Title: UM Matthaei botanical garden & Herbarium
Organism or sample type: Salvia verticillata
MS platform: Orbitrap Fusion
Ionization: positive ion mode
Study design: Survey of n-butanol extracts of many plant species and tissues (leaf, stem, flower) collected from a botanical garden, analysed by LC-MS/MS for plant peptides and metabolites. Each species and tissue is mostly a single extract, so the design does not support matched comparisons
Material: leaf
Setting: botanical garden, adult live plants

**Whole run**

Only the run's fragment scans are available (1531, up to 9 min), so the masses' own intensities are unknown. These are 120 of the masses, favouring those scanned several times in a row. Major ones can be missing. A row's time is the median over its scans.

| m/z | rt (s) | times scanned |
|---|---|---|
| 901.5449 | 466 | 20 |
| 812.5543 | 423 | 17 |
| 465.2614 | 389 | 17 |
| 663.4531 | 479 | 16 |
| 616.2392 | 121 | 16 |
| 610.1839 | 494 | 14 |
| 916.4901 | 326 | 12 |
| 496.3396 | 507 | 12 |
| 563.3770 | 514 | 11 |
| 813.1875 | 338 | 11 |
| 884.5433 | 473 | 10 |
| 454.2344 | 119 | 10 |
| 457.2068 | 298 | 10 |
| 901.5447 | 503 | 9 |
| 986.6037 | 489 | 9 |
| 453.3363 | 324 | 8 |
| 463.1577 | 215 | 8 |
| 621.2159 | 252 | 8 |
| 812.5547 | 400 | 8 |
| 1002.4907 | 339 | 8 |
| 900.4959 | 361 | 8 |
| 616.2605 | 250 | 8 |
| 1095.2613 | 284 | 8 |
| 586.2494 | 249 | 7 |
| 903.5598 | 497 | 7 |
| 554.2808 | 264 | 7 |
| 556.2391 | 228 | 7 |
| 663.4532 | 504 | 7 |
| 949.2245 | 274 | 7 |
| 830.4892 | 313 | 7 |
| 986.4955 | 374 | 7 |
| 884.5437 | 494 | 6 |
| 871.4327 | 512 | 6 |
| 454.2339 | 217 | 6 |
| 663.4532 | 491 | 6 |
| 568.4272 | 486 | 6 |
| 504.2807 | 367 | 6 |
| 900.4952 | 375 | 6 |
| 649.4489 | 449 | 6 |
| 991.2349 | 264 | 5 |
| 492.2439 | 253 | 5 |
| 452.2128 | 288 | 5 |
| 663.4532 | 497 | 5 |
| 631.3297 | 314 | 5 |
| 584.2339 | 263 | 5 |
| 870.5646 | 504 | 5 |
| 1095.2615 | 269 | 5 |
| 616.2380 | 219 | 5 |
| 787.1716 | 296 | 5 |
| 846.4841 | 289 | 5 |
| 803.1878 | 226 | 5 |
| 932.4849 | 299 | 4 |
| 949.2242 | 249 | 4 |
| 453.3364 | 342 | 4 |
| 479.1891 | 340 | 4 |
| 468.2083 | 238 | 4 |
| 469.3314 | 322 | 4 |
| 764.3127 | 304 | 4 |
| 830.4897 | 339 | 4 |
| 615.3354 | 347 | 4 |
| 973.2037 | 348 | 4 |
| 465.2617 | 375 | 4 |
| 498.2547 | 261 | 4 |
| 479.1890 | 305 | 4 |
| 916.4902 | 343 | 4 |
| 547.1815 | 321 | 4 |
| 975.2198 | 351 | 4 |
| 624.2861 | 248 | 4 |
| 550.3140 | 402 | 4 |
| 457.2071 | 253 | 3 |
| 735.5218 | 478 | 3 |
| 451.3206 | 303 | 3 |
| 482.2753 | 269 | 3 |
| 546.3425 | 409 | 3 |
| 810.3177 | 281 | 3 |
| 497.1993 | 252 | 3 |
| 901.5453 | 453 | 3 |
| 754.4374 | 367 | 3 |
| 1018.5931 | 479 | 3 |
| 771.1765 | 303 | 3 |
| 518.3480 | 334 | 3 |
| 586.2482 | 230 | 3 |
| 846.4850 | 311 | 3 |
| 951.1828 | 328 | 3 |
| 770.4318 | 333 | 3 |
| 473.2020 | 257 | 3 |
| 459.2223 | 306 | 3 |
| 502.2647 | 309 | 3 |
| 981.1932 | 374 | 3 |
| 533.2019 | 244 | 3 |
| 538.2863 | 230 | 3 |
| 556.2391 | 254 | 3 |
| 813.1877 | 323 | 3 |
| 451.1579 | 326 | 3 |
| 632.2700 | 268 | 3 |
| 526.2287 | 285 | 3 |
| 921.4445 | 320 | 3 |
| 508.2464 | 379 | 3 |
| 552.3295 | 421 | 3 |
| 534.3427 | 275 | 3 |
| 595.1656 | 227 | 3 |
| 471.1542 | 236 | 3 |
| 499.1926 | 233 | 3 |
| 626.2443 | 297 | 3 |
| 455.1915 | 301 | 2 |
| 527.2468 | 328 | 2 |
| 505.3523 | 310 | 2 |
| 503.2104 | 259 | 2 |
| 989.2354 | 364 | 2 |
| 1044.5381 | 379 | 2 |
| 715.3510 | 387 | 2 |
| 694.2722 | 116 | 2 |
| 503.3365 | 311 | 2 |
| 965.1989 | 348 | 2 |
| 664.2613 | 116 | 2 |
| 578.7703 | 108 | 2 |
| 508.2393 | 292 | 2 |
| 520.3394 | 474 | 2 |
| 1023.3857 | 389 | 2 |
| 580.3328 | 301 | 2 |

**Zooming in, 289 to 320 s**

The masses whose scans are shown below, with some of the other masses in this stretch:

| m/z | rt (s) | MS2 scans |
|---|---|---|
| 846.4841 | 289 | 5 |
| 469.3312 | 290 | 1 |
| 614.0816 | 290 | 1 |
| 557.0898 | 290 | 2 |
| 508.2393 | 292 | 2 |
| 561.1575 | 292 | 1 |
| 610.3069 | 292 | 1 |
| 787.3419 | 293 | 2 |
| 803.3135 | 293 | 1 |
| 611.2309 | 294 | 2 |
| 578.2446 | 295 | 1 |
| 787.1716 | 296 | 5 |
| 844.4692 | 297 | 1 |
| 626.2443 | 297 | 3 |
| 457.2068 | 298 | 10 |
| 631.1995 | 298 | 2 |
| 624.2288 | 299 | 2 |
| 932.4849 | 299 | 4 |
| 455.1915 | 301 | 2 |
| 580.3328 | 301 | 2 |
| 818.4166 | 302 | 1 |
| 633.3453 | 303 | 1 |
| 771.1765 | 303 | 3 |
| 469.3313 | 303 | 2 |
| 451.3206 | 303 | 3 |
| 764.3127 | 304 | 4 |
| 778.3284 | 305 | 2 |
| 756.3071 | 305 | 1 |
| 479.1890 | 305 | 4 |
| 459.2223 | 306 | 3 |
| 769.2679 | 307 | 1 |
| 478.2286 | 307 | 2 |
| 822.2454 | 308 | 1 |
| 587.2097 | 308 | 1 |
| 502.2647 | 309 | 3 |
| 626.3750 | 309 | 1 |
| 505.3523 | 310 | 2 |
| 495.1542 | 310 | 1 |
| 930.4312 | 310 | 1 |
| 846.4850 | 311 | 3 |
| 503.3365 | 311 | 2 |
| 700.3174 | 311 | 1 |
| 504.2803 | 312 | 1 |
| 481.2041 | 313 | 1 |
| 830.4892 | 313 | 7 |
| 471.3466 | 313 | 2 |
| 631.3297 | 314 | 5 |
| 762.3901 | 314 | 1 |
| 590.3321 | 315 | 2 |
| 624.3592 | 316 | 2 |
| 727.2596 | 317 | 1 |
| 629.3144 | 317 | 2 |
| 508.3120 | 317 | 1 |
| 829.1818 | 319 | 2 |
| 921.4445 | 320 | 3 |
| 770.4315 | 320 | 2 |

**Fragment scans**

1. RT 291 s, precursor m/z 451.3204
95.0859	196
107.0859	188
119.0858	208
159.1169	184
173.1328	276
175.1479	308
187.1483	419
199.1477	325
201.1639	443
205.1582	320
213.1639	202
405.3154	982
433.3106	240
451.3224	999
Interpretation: The ion is C30H43O3+. (p = 1.00). Likely class: Prenol lipids.
Peak assignments: 451.3224: C30H43O3+ (precursor); 433.3106: C30H41O2+ loss of H2O; 405.3154: C29H41O+ loss of CH2O2; 213.1639: C16H21+; 205.1582: C14H21O+; 201.1639: C15H21+; 199.1477: C15H19+; 187.1483: C14H19+; 175.1479: C13H19+; 173.1328: C13H17+; 159.1169: C12H15+; 119.0858: C9H11+; 107.0859: C8H11+; 95.0859: C7H11+

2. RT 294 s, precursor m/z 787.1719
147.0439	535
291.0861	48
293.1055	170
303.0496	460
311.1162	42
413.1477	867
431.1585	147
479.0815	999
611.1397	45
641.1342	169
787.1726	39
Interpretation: Ion C36H35O20+, likely [M+H]+ of C36H34O20; structure open. (p = 0.91). Likely class: Flavonoids.
Peak assignments: 787.1726: C36H35O20+ (precursor); 641.1342: C27H29O18+; 611.1397: C30H27O14+; 479.0815: C21H19O13+; 303.0496: C15H11O7+; 291.0861: C15H15O6+; 147.0439: C9H7O2+

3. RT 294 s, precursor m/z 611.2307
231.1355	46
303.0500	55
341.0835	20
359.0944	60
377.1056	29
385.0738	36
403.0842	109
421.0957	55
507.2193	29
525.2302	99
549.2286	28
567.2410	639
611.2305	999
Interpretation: Ion C27H40NaO14+, likely [M+Na]+ of C27H40O14; structure open. (p = 0.98).
Peak assignments: 611.2305: C27H40NaO14+ (precursor); 567.2410: C26H40NaO12+ loss of CO2; 549.2286: C26H38NaO11+ loss of CH2O3; 525.2302: C24H38NaO11+ loss of C3H2O3; 507.2193: C24H36NaO10+; 403.0842: C14H20NaO12+; 385.0738: C14H18NaO11+; 377.1056: C13H22NaO11+; 359.0944: C13H20NaO10+; 303.0500: C15H11O7+; 231.1355: C13H20NaO2+
Chance of each structure for C27H40O14 [M+Na]+: 20% CC1=CC(=O)CC(C)(C)C1C=CC(C)OC1OC(COC(=O)CC(=O)O)C(O)C(O)C1OC1OCC(O)(CO)C1O (in silico); 80% something else

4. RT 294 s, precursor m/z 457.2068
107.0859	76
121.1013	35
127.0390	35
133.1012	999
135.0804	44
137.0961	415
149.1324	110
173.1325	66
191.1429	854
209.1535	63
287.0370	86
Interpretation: Ion C22H33O10+, likely [M+H]+ of C22H32O10; structure open. (p = 0.98). Likely class: Fatty Acyls.
Peak assignments: 209.1535: C13H21O2+; 191.1429: C13H19O+; 173.1325: C13H17+; 149.1324: C11H17+; 137.0961: C9H13O+; 135.0804: C9H11O+; 133.1012: C10H13+; 107.0859: C8H11+
Chance of each structure for C22H32O10 [M+H]+: 19% CC1=CC(=O)CC(C)(C)C1C=CC(C)OC1OC(COC(=O)CC(=O)O)C(O)C(O)C1O (in silico); 81% something else

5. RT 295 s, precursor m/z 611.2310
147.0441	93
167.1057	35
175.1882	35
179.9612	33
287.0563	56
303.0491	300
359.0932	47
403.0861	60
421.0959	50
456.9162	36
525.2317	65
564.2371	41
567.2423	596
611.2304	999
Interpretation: Tentative composition C27H40NaO14+. (p = 0.73).
Peak assignments: 611.2304: C27H40NaO14+ (precursor); 567.2423: C26H40NaO12+ loss of CO2; 525.2317: C24H38NaO11+ loss of C3H2O3; 359.0932: C13H20NaO10+; 287.0563: C15H11O6+; 167.1057: C10H15O2+; 147.0441: C9H7O2+

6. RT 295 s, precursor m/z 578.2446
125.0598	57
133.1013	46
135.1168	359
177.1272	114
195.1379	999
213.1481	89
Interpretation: Ion C25H40NO14+, likely [M+NH4]+ of C25H36O14; structure open. (p = 0.91). Likely class: Organooxygen compounds. This scan alone may not settle the call.
Peak assignments: 213.1481: C12H21O3+; 195.1379: C12H19O2+; 177.1272: C12H17O+; 135.1168: C10H15+; 133.1013: C10H13+; 125.0598: C7H9O2+

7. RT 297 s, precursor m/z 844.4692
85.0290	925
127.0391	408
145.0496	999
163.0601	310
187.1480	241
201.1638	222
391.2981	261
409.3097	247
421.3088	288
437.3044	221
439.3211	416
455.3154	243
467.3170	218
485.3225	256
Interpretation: Tentatively CC1CCC2(C(=O)OC3OC(COC4OC(CO)C(O)C(O)C4O)C(O)C(O)C3O)CCC3(C)C(=CCC4C5(C)CCC(O)C(C)(C(=O)O)C5CCC43C)C2C1(C)O or a related isomer (C42H66O16, [M+NH4]+). (p = 0.55). Likely class: Prenol lipids.
Peak assignments: 467.3170: C30H43O4+; 455.3154: C29H43O4+; 439.3211: C29H43O3+; 437.3044: C29H41O3+; 421.3088: C29H41O2+; 409.3097: C28H41O2+; 391.2981: C28H39O+; 201.1638: C15H21+; 187.1480: C14H19+; 163.0601: C6H11O5+; 145.0496: C6H9O4+; 127.0391: C6H7O3+; 85.0290: C4H5O2+

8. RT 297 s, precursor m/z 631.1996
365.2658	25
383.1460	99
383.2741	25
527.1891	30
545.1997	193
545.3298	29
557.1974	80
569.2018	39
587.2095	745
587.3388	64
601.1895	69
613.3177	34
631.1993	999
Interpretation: Ion C29H36NaO14+, likely [M+Na]+ of C29H36O14; structure open. (p = 0.96).
Peak assignments: 631.1993: C29H36NaO14+ (precursor); 601.1895: C28H34NaO13+ loss of CH2O; 587.2095: C28H36NaO12+ loss of CO2; 569.2018: C28H34NaO11+ loss of CH2O3; 557.1974: C27H34NaO11+ loss of C2H2O3; 545.1997: C26H34NaO11+ loss of C3H2O3; 383.1460: C20H24NaO6+

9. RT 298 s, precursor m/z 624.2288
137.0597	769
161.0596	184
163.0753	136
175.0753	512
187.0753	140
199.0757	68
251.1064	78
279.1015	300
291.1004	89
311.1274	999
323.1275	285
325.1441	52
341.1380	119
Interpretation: Ion C29H38NO14+, likely [M+NH4]+ of C29H34O14; structure open. (p = 0.89). Likely class: 2-arylbenzofuran flavonoids.
Peak assignments: 341.1380: C20H21O5+; 325.1441: C20H21O4+; 323.1275: C20H19O4+; 311.1274: C19H19O4+; 291.1004: C19H15O3+; 279.1015: C18H15O3+; 251.1064: C17H15O2+; 199.0757: C13H11O2+; 187.0753: C12H11O2+; 175.0753: C11H11O2+; 163.0753: C10H11O2+; 161.0596: C10H9O2+; 137.0597: C8H9O2+
Chance of each structure for C29H34O14 [M+NH4]+: 10% COc1cc(C2Oc3c(OC)cc(C=CCOC4OC(COC(=O)CC(=O)O)C(O)C(O)C4O)cc3C2CO)ccc1O (in silico); 90% something else

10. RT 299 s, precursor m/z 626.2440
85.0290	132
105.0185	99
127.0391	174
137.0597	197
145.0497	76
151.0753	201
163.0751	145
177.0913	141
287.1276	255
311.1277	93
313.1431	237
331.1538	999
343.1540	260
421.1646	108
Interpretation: Elutes with scan 8, and together they fit one molecule, C29H36O14, as [M+Na]+ there and [M+NH4]+ here. The ion is then C29H40NO14+.
Peak assignments: 343.1540: C20H23O5+; 331.1538: C19H23O5+; 313.1431: C19H21O4+; 311.1277: C19H19O4+; 287.1276: C17H19O4+; 177.0913: C11H13O2+; 163.0751: C10H11O2+; 151.0753: C9H11O2+; 145.0497: C6H9O4+; 137.0597: C8H9O2+; 127.0391: C6H7O3+; 105.0185: C3H5O4+; 85.0290: C4H5O2+
Chance of each structure for C29H36O14 [M+NH4]+: 21% COc1cc(C2Oc3c(OC)cc(CCCO)cc3C2COC2OC(COC(=O)CC(=O)O)C(O)C(O)C2O)ccc1O (in silico); 79% something else

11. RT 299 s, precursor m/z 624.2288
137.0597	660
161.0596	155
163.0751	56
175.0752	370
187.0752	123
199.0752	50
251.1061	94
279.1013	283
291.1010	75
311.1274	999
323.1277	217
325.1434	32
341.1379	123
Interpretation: Ion C29H38NO14+, likely [M+NH4]+ of C29H34O14; structure open. (p = 0.90). Likely class: 2-arylbenzofuran flavonoids.
Peak assignments: 341.1379: C20H21O5+; 323.1277: C20H19O4+; 311.1274: C19H19O4+; 291.1010: C19H15O3+; 279.1013: C18H15O3+; 251.1061: C17H15O2+; 199.0752: C13H11O2+; 187.0752: C12H11O2+; 175.0752: C11H11O2+; 163.0751: C10H11O2+; 161.0596: C10H9O2+; 137.0597: C8H9O2+
Chance of each structure for C29H34O14 [M+NH4]+: 10% COc1cc(C2Oc3c(OC)cc(C=CCOC4OC(COC(=O)CC(=O)O)C(O)C(O)C4O)cc3C2CO)ccc1O (in silico); 90% something else

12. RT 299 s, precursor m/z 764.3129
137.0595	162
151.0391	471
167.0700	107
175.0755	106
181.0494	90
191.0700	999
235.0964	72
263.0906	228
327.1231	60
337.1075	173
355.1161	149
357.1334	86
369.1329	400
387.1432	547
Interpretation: Tentatively COc1cc(C2OC(c3cc(OC)c(OC(CO)C(O)c4ccc(OC5OC(CO)C(O)C(O)C5O)c(OC)c4)c(OC)c3)C3COCC23)ccc1O or a related isomer (C37H46O16, [M+NH4]+). (p = 0.52). Likely class: Lignan glycosides.
Peak assignments: 387.1432: C21H23O7+; 369.1329: C21H21O6+; 357.1334: C20H21O6+; 355.1161: C20H19O6+; 337.1075: C20H17O5+; 327.1231: C19H19O5+; 263.0906: C14H15O5+; 235.0964: C13H15O4+; 191.0700: C11H11O3+; 181.0494: C9H9O4+; 175.0755: C11H11O2+; 167.0700: C9H11O3+; 151.0391: C8H7O3+; 137.0595: C8H9O2+

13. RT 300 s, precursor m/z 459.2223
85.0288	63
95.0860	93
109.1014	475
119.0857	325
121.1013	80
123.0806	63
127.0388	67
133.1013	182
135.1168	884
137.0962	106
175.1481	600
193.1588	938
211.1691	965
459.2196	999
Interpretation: Tentatively CC1=CC(=O)CC(C)(C)C1CCC(C)OC1OC(COC(=O)CC(=O)O)C(O)C(O)C1O or a related isomer (C22H34O10, [M+H]+). (p = 0.70). Likely class: Fatty Acyls.
Peak assignments: 459.2196: C22H35O10+ (precursor); 211.1691: C13H23O2+; 193.1588: C13H21O+; 175.1481: C13H19+; 137.0962: C9H13O+; 135.1168: C10H15+; 133.1013: C10H13+; 127.0388: C6H7O3+; 123.0806: C8H11O+; 121.1013: C9H13+; 119.0857: C9H11+; 109.1014: C8H13+; 95.0860: C7H11+; 85.0288: C4H5O2+

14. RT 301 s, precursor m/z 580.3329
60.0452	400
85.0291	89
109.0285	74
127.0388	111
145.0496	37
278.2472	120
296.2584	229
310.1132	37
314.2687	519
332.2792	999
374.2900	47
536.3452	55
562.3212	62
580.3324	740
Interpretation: The ion is C27H50NO12+. (p = 0.98). Likely class: Fatty Acyls.
Peak assignments: 580.3324: C27H50NO12+ (precursor); 562.3212: C27H48NO11+ loss of H2O; 536.3452: C26H50NO10+ loss of CO2; 374.2900: C20H40NO5+; 332.2792: C18H38NO4+; 314.2687: C18H36NO3+; 296.2584: C18H34NO2+; 278.2472: C18H32NO+; 127.0388: C6H7O3+; 109.0285: C6H5O2+; 85.0291: C4H5O2+; 60.0452: C2H6NO+

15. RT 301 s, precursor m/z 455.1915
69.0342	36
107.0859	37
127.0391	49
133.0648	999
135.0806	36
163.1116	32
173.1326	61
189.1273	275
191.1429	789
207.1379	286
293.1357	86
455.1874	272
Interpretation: Tentative composition C22H31O10+. (p = 0.51).
Peak assignments: 455.1874: C22H31O10+ (precursor); 207.1379: C13H19O2+; 191.1429: C13H19O+; 189.1273: C13H17O+; 173.1326: C13H17+; 133.0648: C9H9O+; 127.0391: C6H7O3+

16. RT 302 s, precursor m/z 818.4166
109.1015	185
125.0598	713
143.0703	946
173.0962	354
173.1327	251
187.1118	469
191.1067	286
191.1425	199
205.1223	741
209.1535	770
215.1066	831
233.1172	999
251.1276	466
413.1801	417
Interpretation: Tentative composition C39H64NO17+. (p = 0.62).
Peak assignments: 413.1801: C20H29O9+; 251.1276: C14H19O4+; 233.1172: C14H17O3+; 215.1066: C14H15O2+; 209.1535: C13H21O2+; 205.1223: C13H17O2+; 191.1425: C13H19O+; 191.1067: C12H15O2+; 187.1118: C13H15O+; 173.1327: C13H17+; 173.0962: C12H13O+; 143.0703: C7H11O3+; 125.0598: C7H9O2+; 109.1015: C8H13+

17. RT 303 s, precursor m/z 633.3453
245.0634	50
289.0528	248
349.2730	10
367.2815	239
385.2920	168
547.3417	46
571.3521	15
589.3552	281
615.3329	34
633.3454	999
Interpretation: Precursor loses H2O to 615.3329, CO2 to 589.3552.

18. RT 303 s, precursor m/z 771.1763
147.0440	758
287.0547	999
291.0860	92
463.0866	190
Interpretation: Ion C36H35O19+, likely [M+H]+ of C36H34O19; structure open. (p = 0.97). Likely class: Flavonoids.
Peak assignments: 463.0866: C21H19O12+; 291.0860: C15H15O6+; 287.0547: C15H11O6+; 147.0440: C9H7O2+
Chance of each structure for C36H34O19 [M+H]+: 10% O=C(C=Cc1ccc(O)cc1)OCC1OC(Oc2c(-c3ccc(O)cc3)oc3cc(OC4OC(C(=O)O)C(O)C(O)C4O)cc(O)c3c2=O)C(O)C(O)C1O (in silico); 90% something else

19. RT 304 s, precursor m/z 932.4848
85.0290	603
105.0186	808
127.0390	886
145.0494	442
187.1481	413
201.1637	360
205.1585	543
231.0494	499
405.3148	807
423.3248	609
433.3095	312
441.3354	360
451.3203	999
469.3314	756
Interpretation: Ion C45H74NO19+, likely [M+NH4]+ of C45H70O19; structure open. (p = 0.99).
Peak assignments: 469.3314: C30H45O4+; 451.3203: C30H43O3+; 441.3354: C29H45O3+; 433.3095: C30H41O2+; 423.3248: C29H43O2+; 405.3148: C29H41O+; 231.0494: C9H11O7+; 205.1585: C14H21O+; 201.1637: C15H21+; 187.1481: C14H19+; 145.0494: C6H9O4+; 127.0390: C6H7O3+; 105.0186: C3H5O4+; 85.0290: C4H5O2+

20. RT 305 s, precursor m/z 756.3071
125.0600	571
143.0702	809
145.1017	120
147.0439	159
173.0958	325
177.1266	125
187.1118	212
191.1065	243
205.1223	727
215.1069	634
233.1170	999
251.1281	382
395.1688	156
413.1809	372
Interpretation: Ion C35H50NO17+, likely [M+NH4]+ of C35H46O17; structure open. (p = 0.77).
Peak assignments: 413.1809: C20H29O9+; 395.1688: C20H27O8+; 251.1281: C14H19O4+; 233.1170: C14H17O3+; 215.1069: C14H15O2+; 205.1223: C13H17O2+; 191.1065: C12H15O2+; 187.1118: C13H15O+; 177.1266: C12H17O+; 173.0958: C12H13O+; 147.0439: C9H7O2+; 145.1017: C11H13+; 143.0702: C7H11O3+; 125.0600: C7H9O2+

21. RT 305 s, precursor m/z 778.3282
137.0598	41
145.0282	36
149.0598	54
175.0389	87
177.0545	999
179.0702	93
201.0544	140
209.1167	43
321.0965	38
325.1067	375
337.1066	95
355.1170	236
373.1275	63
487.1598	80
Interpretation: Ion C38H52NO16+, likely [M+NH4]+ of C38H48O16; structure open. (p = 0.95). Likely class: Lignan glycosides.
Peak assignments: 487.1598: C25H27O10+; 373.1275: C20H21O7+; 355.1170: C20H19O6+; 337.1066: C20H17O5+; 325.1067: C19H17O5+; 209.1167: C12H17O3+; 201.0544: C12H9O3+; 179.0702: C10H11O3+; 177.0545: C10H9O3+; 175.0389: C10H7O3+; 149.0598: C9H9O2+; 137.0598: C8H9O2+

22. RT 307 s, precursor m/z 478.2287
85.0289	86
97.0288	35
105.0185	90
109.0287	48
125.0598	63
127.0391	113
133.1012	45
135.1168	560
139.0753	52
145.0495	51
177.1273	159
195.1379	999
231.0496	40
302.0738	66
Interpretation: Ion C21H36NO11+, likely [M+NH4]+ of C21H32O11; structure open. (p = 0.97).
Peak assignments: 231.0496: C9H11O7+; 195.1379: C12H19O2+; 177.1273: C12H17O+; 145.0495: C6H9O4+; 139.0753: C8H11O2+; 135.1168: C10H15+; 133.1012: C10H13+; 127.0391: C6H7O3+; 125.0598: C7H9O2+; 109.0287: C6H5O2+; 105.0185: C3H5O4+; 85.0289: C4H5O2+
Chance of each structure for C21H32O11 [M+NH4]+: 12% CCC=CCC1C(CC(=O)O)CCC1OC1OC(COC(=O)CC(=O)O)C(O)C(O)C1O (in silico); 88% something else

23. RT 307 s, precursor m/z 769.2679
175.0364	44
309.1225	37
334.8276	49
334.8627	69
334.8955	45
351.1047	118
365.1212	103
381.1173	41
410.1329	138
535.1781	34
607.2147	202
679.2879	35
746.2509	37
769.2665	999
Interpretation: Appears at about the same time as scan 12, and the two masses fit one molecule, C37H46O16, as [M+NH4]+ there and [M+Na]+ here. So this ion is probably C37H46NaO16+.
Peak assignments: 769.2665: C37H46NaO16+ (precursor); 607.2147: C31H36NaO11+; 535.1781: C24H32NaO12+; 410.1329: C21H23NaO7+•; 351.1047: C15H20NaO8+; 175.0364: C8H8NaO3+
Chance of each structure for C37H46O16 [M+Na]+: 14% COc1cc(C2OCC3C(c4cc(OC)c(OC(CO)C(O)c5ccc(OC6OC(CO)C(O)C(O)C6O)c(OC)c5)c(OC)c4)OCC23)ccc1O (in silico); 4% COc1cc(C2OC(c3cc(OC)c(OC(CO)C(O)c4ccc(OC5OC(CO)C(O)C(O)C5O)c(OC)c4)c(OC)c3)C3COCC23)ccc1O; 82% something else

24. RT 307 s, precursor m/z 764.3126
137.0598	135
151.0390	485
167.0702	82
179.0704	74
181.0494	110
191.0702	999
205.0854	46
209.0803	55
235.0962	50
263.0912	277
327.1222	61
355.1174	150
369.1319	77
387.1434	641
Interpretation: Tentatively COc1cc(C2OC(c3cc(OC)c(OC(CO)C(O)c4ccc(OC5OC(CO)C(O)C(O)C5O)c(OC)c4)c(OC)c3)C3COCC23)ccc1O or a related isomer (C37H46O16, [M+NH4]+). (p = 0.52). Likely class: Lignan glycosides.
Peak assignments: 387.1434: C21H23O7+; 369.1319: C21H21O6+; 355.1174: C20H19O6+; 327.1222: C19H19O5+; 263.0912: C14H15O5+; 235.0962: C13H15O4+; 209.0803: C11H13O4+; 205.0854: C12H13O3+; 191.0702: C11H11O3+; 181.0494: C9H9O4+; 179.0704: C10H11O3+; 167.0702: C9H11O3+; 151.0390: C8H7O3+; 137.0598: C8H9O2+

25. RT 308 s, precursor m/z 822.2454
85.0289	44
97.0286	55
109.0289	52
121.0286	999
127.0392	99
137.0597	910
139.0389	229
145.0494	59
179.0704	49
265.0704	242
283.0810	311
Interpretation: Tentative composition C37H44NO20+. (p = 0.60).
Peak assignments: 283.0810: C13H15O7+; 265.0704: C13H13O6+; 179.0704: C10H11O3+; 145.0494: C6H9O4+; 139.0389: C7H7O3+; 137.0597: C8H9O2+; 127.0392: C6H7O3+; 121.0286: C7H5O2+; 109.0289: C6H5O2+; 97.0286: C5H5O2+; 85.0289: C4H5O2+

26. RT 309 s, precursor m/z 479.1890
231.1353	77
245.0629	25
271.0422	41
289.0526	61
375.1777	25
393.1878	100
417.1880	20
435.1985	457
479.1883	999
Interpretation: Ion C22H32NaO10+, likely [M+Na]+ of C22H32O10; structure open. (p = 0.97).
Peak assignments: 479.1883: C22H32NaO10+ (precursor); 435.1985: C21H32NaO8+ loss of CO2; 417.1880: C21H30NaO7+ loss of CH2O3; 393.1878: C19H30NaO7+ loss of C3H2O3; 375.1777: C19H28NaO6+; 289.0526: C9H14NaO9+; 271.0422: C9H12NaO8+; 245.0629: C8H14NaO7+; 231.1353: C13H20NaO2+
Chance of each structure for C22H32O10 [M+Na]+: 16% CC1=CC(=O)CC(C)(C)C1C=CC(C)OC1OC(COC(=O)CC(=O)O)C(O)C(O)C1O (in silico); 84% something else

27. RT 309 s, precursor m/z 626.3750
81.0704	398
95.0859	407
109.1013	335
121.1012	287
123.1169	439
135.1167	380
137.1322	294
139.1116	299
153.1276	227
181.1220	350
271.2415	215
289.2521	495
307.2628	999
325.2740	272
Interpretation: Ion C29H56NO13+, likely [M+NH4]+ of C29H52O13; structure open. (p = 0.95).
Peak assignments: 325.2740: C20H37O3+; 307.2628: C20H35O2+; 289.2521: C20H33O+; 271.2415: C20H31+; 181.1220: C11H17O2+; 153.1276: C10H17O+; 139.1116: C9H15O+; 137.1322: C10H17+; 135.1167: C10H15+; 123.1169: C9H15+; 121.1012: C9H13+; 109.1013: C8H13+; 95.0859: C7H11+; 81.0704: C6H9+

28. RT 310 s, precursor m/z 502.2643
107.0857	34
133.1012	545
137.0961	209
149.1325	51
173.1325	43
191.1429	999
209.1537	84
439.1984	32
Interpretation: Ion C24H40NO10+, likely [M+NH4]+ of C24H36O10; structure open. (p = 0.99). Likely class: Fatty Acyls.
Peak assignments: 209.1537: C13H21O2+; 191.1429: C13H19O+; 173.1325: C13H17+; 149.1325: C11H17+; 137.0961: C9H13O+; 133.1012: C10H13+

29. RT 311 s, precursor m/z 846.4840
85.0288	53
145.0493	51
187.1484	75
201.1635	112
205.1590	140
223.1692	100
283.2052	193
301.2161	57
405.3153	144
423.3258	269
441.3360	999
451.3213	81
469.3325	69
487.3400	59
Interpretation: Ion C42H72NO16+, likely [M+NH4]+ of C42H68O16; structure open. (p = 0.99). Likely class: Prenol lipids.
Peak assignments: 487.3400: C30H47O5+; 469.3325: C30H45O4+; 451.3213: C30H43O3+; 441.3360: C29H45O3+; 423.3258: C29H43O2+; 405.3153: C29H41O+; 301.2161: C20H29O2+; 283.2052: C20H27O+; 223.1692: C14H23O2+; 205.1590: C14H21O+; 201.1635: C15H21+; 187.1484: C14H19+; 145.0493: C6H9O4+; 85.0288: C4H5O2+
Chance of each structure for C42H68O16 [M+NH4]+: 18% CC1CCC2(C(=O)OC3OC(CO)C(O)C(O)C3OC3OC(CO)C(O)C(O)C3O)CCC3(C)C(=CCC4C5(C)C(O)C(O)C(O)C(C)(C)C5CCC43C)C2C1(C)O; 82% something else

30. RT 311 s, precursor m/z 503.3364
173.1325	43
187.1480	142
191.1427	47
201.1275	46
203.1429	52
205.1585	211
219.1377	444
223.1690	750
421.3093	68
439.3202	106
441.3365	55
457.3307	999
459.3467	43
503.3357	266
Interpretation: The ion is C30H47O6+. (p = 0.93).
Peak assignments: 503.3357: C30H47O6+ (precursor); 459.3467: C29H47O4+ loss of CO2; 457.3307: C29H45O4+ loss of CH2O2; 441.3365: C29H45O3+ loss of CH2O3; 439.3202: C29H43O3+ loss of CH2O2 + H2O; 421.3093: C29H41O2+; 223.1690: C14H23O2+; 219.1377: C14H19O2+; 205.1585: C14H21O+; 203.1429: C14H19O+; 201.1275: C14H17O+; 191.1427: C13H19O+; 187.1480: C14H19+; 173.1325: C13H17+

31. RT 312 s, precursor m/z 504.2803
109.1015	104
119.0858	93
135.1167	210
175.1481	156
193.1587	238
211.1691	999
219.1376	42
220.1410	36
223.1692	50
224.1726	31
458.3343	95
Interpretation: Ion C24H42NO10+, likely [M+NH4]+ of C24H38O10; structure open. (p = 0.97). Likely class: Fatty Acyls.
Peak assignments: 223.1692: C14H23O2+; 219.1376: C14H19O2+; 211.1691: C13H23O2+; 193.1587: C13H21O+; 175.1481: C13H19+; 135.1167: C10H15+; 119.0858: C9H11+; 109.1015: C8H13+

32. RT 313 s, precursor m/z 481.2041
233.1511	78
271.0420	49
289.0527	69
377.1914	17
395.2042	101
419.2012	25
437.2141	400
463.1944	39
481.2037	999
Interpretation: Ion C22H34NaO10+, likely [M+Na]+ of C22H34O10; structure open. (p = 0.95).
Peak assignments: 481.2037: C22H34NaO10+ (precursor); 463.1944: C22H32NaO9+ loss of H2O; 437.2141: C21H34NaO8+ loss of CO2; 395.2042: C19H32NaO7+ loss of C3H2O3; 289.0527: C9H14NaO9+; 271.0420: C9H12NaO8+; 233.1511: C13H22NaO2+
Chance of each structure for C22H34O10 [M+Na]+: 35% CC1=CC(=O)CC(C)(C)C1CCC(C)OC1OC(COC(=O)CC(=O)O)C(O)C(O)C1O; 65% something else

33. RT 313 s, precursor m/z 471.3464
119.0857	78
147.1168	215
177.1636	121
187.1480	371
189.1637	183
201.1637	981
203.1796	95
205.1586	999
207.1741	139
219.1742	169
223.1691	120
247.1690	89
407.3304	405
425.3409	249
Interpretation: The ion is C30H47O4+. (p = 1.00). Likely class: Prenol lipids.
Peak assignments: 425.3409: C29H45O2+ loss of CH2O2; 407.3304: C29H43O+ loss of CH2O2 + H2O; 247.1690: C16H23O2+; 223.1691: C14H23O2+; 219.1742: C15H23O+; 207.1741: C14H23O+; 205.1586: C14H21O+; 203.1796: C15H23+; 201.1637: C15H21+; 189.1637: C14H21+; 187.1480: C14H19+; 177.1636: C13H21+; 147.1168: C11H15+; 119.0857: C9H11+

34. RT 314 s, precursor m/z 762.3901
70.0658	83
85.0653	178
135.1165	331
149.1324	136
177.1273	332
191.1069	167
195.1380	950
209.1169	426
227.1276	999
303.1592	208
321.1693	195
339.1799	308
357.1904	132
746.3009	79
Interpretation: Fragments with one fitting formula: 149.1324 C11H17+, 135.1165 C10H15+, 85.0653 C5H9O+, 70.0658 C4H8N+.

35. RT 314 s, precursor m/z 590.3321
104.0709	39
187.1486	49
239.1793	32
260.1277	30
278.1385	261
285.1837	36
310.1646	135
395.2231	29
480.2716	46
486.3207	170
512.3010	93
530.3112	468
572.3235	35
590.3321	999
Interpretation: The ion is C32H48NO9+. (p = 0.94).
Peak assignments: 590.3321: C32H48NO9+ (precursor); 572.3235: C32H46NO8+ loss of H2O; 530.3112: C30H44NO7+ loss of C2H4O2; 512.3010: C30H42NO6+ loss of C2H6O3; 486.3207: C29H44NO5+; 395.2231: C25H31O4+; 310.1646: C16H24NO5+; 285.1837: C19H25O2+; 278.1385: C15H20NO4+; 260.1277: C15H18NO3+; 239.1793: C18H23+; 187.1486: C14H19+; 104.0709: C4H10NO2+

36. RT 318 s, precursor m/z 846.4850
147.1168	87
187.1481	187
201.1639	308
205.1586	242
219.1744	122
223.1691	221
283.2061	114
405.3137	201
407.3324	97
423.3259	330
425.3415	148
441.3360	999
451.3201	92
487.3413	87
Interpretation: Ion C42H72NO16+, likely [M+NH4]+ of C42H68O16; structure open. (p = 0.98). Likely class: Prenol lipids.
Peak assignments: 487.3413: C30H47O5+; 451.3201: C30H43O3+; 441.3360: C29H45O3+; 425.3415: C29H45O2+; 423.3259: C29H43O2+; 407.3324: C29H43O+; 405.3137: C29H41O+; 283.2061: C20H27O+; 223.1691: C14H23O2+; 219.1744: C15H23O+; 205.1586: C14H21O+; 201.1639: C15H21+; 187.1481: C14H19+; 147.1168: C11H15+
Chance of each structure for C42H68O16 [M+NH4]+: 18% CC1CCC2(C(=O)OC3OC(CO)C(O)C(O)C3OC3OC(CO)C(O)C(O)C3O)CCC3(C)C(=CCC4C5(C)C(O)C(O)C(O)C(C)(C)C5CCC43C)C2C1(C)O; 82% something else

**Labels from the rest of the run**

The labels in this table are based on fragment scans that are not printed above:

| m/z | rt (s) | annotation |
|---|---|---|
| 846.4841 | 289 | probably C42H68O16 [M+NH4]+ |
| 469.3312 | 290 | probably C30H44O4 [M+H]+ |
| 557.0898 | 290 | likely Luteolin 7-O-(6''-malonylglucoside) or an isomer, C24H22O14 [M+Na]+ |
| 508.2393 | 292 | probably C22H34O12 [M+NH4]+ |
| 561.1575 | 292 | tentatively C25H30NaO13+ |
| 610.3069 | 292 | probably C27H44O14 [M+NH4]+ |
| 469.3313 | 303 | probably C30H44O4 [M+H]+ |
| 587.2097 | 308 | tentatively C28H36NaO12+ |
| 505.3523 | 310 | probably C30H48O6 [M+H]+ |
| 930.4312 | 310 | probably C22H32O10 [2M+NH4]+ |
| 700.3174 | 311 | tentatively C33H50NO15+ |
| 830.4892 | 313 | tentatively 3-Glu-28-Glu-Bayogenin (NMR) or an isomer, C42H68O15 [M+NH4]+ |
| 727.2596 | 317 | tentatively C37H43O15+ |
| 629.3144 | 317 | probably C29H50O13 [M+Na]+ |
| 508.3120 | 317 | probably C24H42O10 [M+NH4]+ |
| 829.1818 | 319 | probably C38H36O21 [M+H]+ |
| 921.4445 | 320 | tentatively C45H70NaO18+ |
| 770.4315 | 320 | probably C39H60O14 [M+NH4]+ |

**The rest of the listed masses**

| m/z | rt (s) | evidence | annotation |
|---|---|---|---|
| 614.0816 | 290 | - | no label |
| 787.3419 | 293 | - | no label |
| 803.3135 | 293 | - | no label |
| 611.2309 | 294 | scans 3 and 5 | probably C27H40O14 [M+Na]+ |
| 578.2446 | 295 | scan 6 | probably C25H36O14 [M+NH4]+ |
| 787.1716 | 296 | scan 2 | probably C36H34O20 [M+H]+ |
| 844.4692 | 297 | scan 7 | tentatively CC1CCC2(C(=O)OC3OC(COC4OC(CO)C(O)C(O)C4O)C(O)C(O)C3O)CCC3(C)C(=CCC4C5(C)CCC(O)C(C)(C(=O)O)C5CCC43C)C2C1(C)O or an isomer, C42H66O16 [M+NH4]+ |
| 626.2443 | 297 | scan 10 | probably C29H36O14 [M+NH4]+ |
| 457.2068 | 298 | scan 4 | probably C22H32O10 [M+H]+ |
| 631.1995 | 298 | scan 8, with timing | probably [M+Na]+ of the molecule that gives 626.2443 (C29H36O14) |
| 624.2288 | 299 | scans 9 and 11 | probably C29H34O14 [M+NH4]+ |
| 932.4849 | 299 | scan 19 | probably C45H70O19 [M+NH4]+ |
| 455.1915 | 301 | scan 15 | tentatively C22H31O10+ |
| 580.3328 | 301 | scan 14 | C27H50NO12+ |
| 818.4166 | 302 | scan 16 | tentatively C39H64NO17+ |
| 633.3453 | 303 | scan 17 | no label |
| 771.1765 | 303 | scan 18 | probably C36H34O19 [M+H]+ |
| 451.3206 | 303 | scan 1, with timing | probably [M+H-H2O]+ of the molecule that gives 469.3313 (C30H44O4) |
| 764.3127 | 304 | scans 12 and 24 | tentatively COc1cc(C2OC(c3cc(OC)c(OC(CO)C(O)c4ccc(OC5OC(CO)C(O)C(O)C5O)c(OC)c4)c(OC)c3)C3COCC23)ccc1O or an isomer, C37H46O16 [M+NH4]+ |
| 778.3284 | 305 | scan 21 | probably C38H48O16 [M+NH4]+ |
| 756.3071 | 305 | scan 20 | probably C35H46O17 [M+NH4]+ |
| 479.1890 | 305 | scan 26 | probably C22H32O10 [M+Na]+ |
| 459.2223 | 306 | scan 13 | tentatively CC1=CC(=O)CC(C)(C)C1CCC(C)OC1OC(COC(=O)CC(=O)O)C(O)C(O)C1O or an isomer, C22H34O10 [M+H]+ |
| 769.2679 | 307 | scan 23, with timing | probably [M+Na]+ of the molecule that gives 764.3127 (C37H46O16) |
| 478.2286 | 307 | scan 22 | probably C21H32O11 [M+NH4]+ |
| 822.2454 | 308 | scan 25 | tentatively C37H44NO20+ |
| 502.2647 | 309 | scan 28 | probably C24H36O10 [M+NH4]+ |
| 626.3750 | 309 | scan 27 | probably C29H52O13 [M+NH4]+ |
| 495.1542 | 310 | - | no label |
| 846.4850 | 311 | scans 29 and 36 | probably C42H68O16 [M+NH4]+ |
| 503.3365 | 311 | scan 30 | C30H47O6+ |
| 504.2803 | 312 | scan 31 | probably C24H38O10 [M+NH4]+ |
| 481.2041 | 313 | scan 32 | probably C22H34O10 [M+Na]+ |
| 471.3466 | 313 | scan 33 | C30H47O4+ |
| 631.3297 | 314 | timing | probably [M+Na]+ of the molecule that gives 626.3750 (C29H52O13) |
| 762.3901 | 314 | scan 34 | no label |
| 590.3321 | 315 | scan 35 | C32H48NO9+ |
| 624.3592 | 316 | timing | probably [M+NH4]+ of the molecule that gives 629.3144 (C29H50O13) |

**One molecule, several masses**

- At 297 s, 2 masses probably come from one molecule, C29H36O14: 626.2443 [M+NH4]+ and 631.1995 [M+Na]+.
- At 303 s, 2 masses probably come from one molecule, C30H44O4: 469.3313 [M+H]+ and 451.3206 [M+H-H2O]+.
- At 304 s, 2 masses probably come from one molecule, tentatively COc1cc(C2OC(c3cc(OC)c(OC(CO)C(O)c4ccc(OC5OC(CO)C(O)C(O)C5O)c(OC)c4)c(OC)c3)C3COCC23)ccc1O or an isomer (C37H46O16): 764.3127 [M+NH4]+ and 769.2679 [M+Na]+.
- At 309 s, 2 masses probably come from one molecule, C29H52O13: 626.3750 [M+NH4]+ and 631.3297 [M+Na]+.
- At 317 s, 2 masses probably come from one molecule, C29H50O13: 629.3144 [M+Na]+ and 624.3592 [M+NH4]+.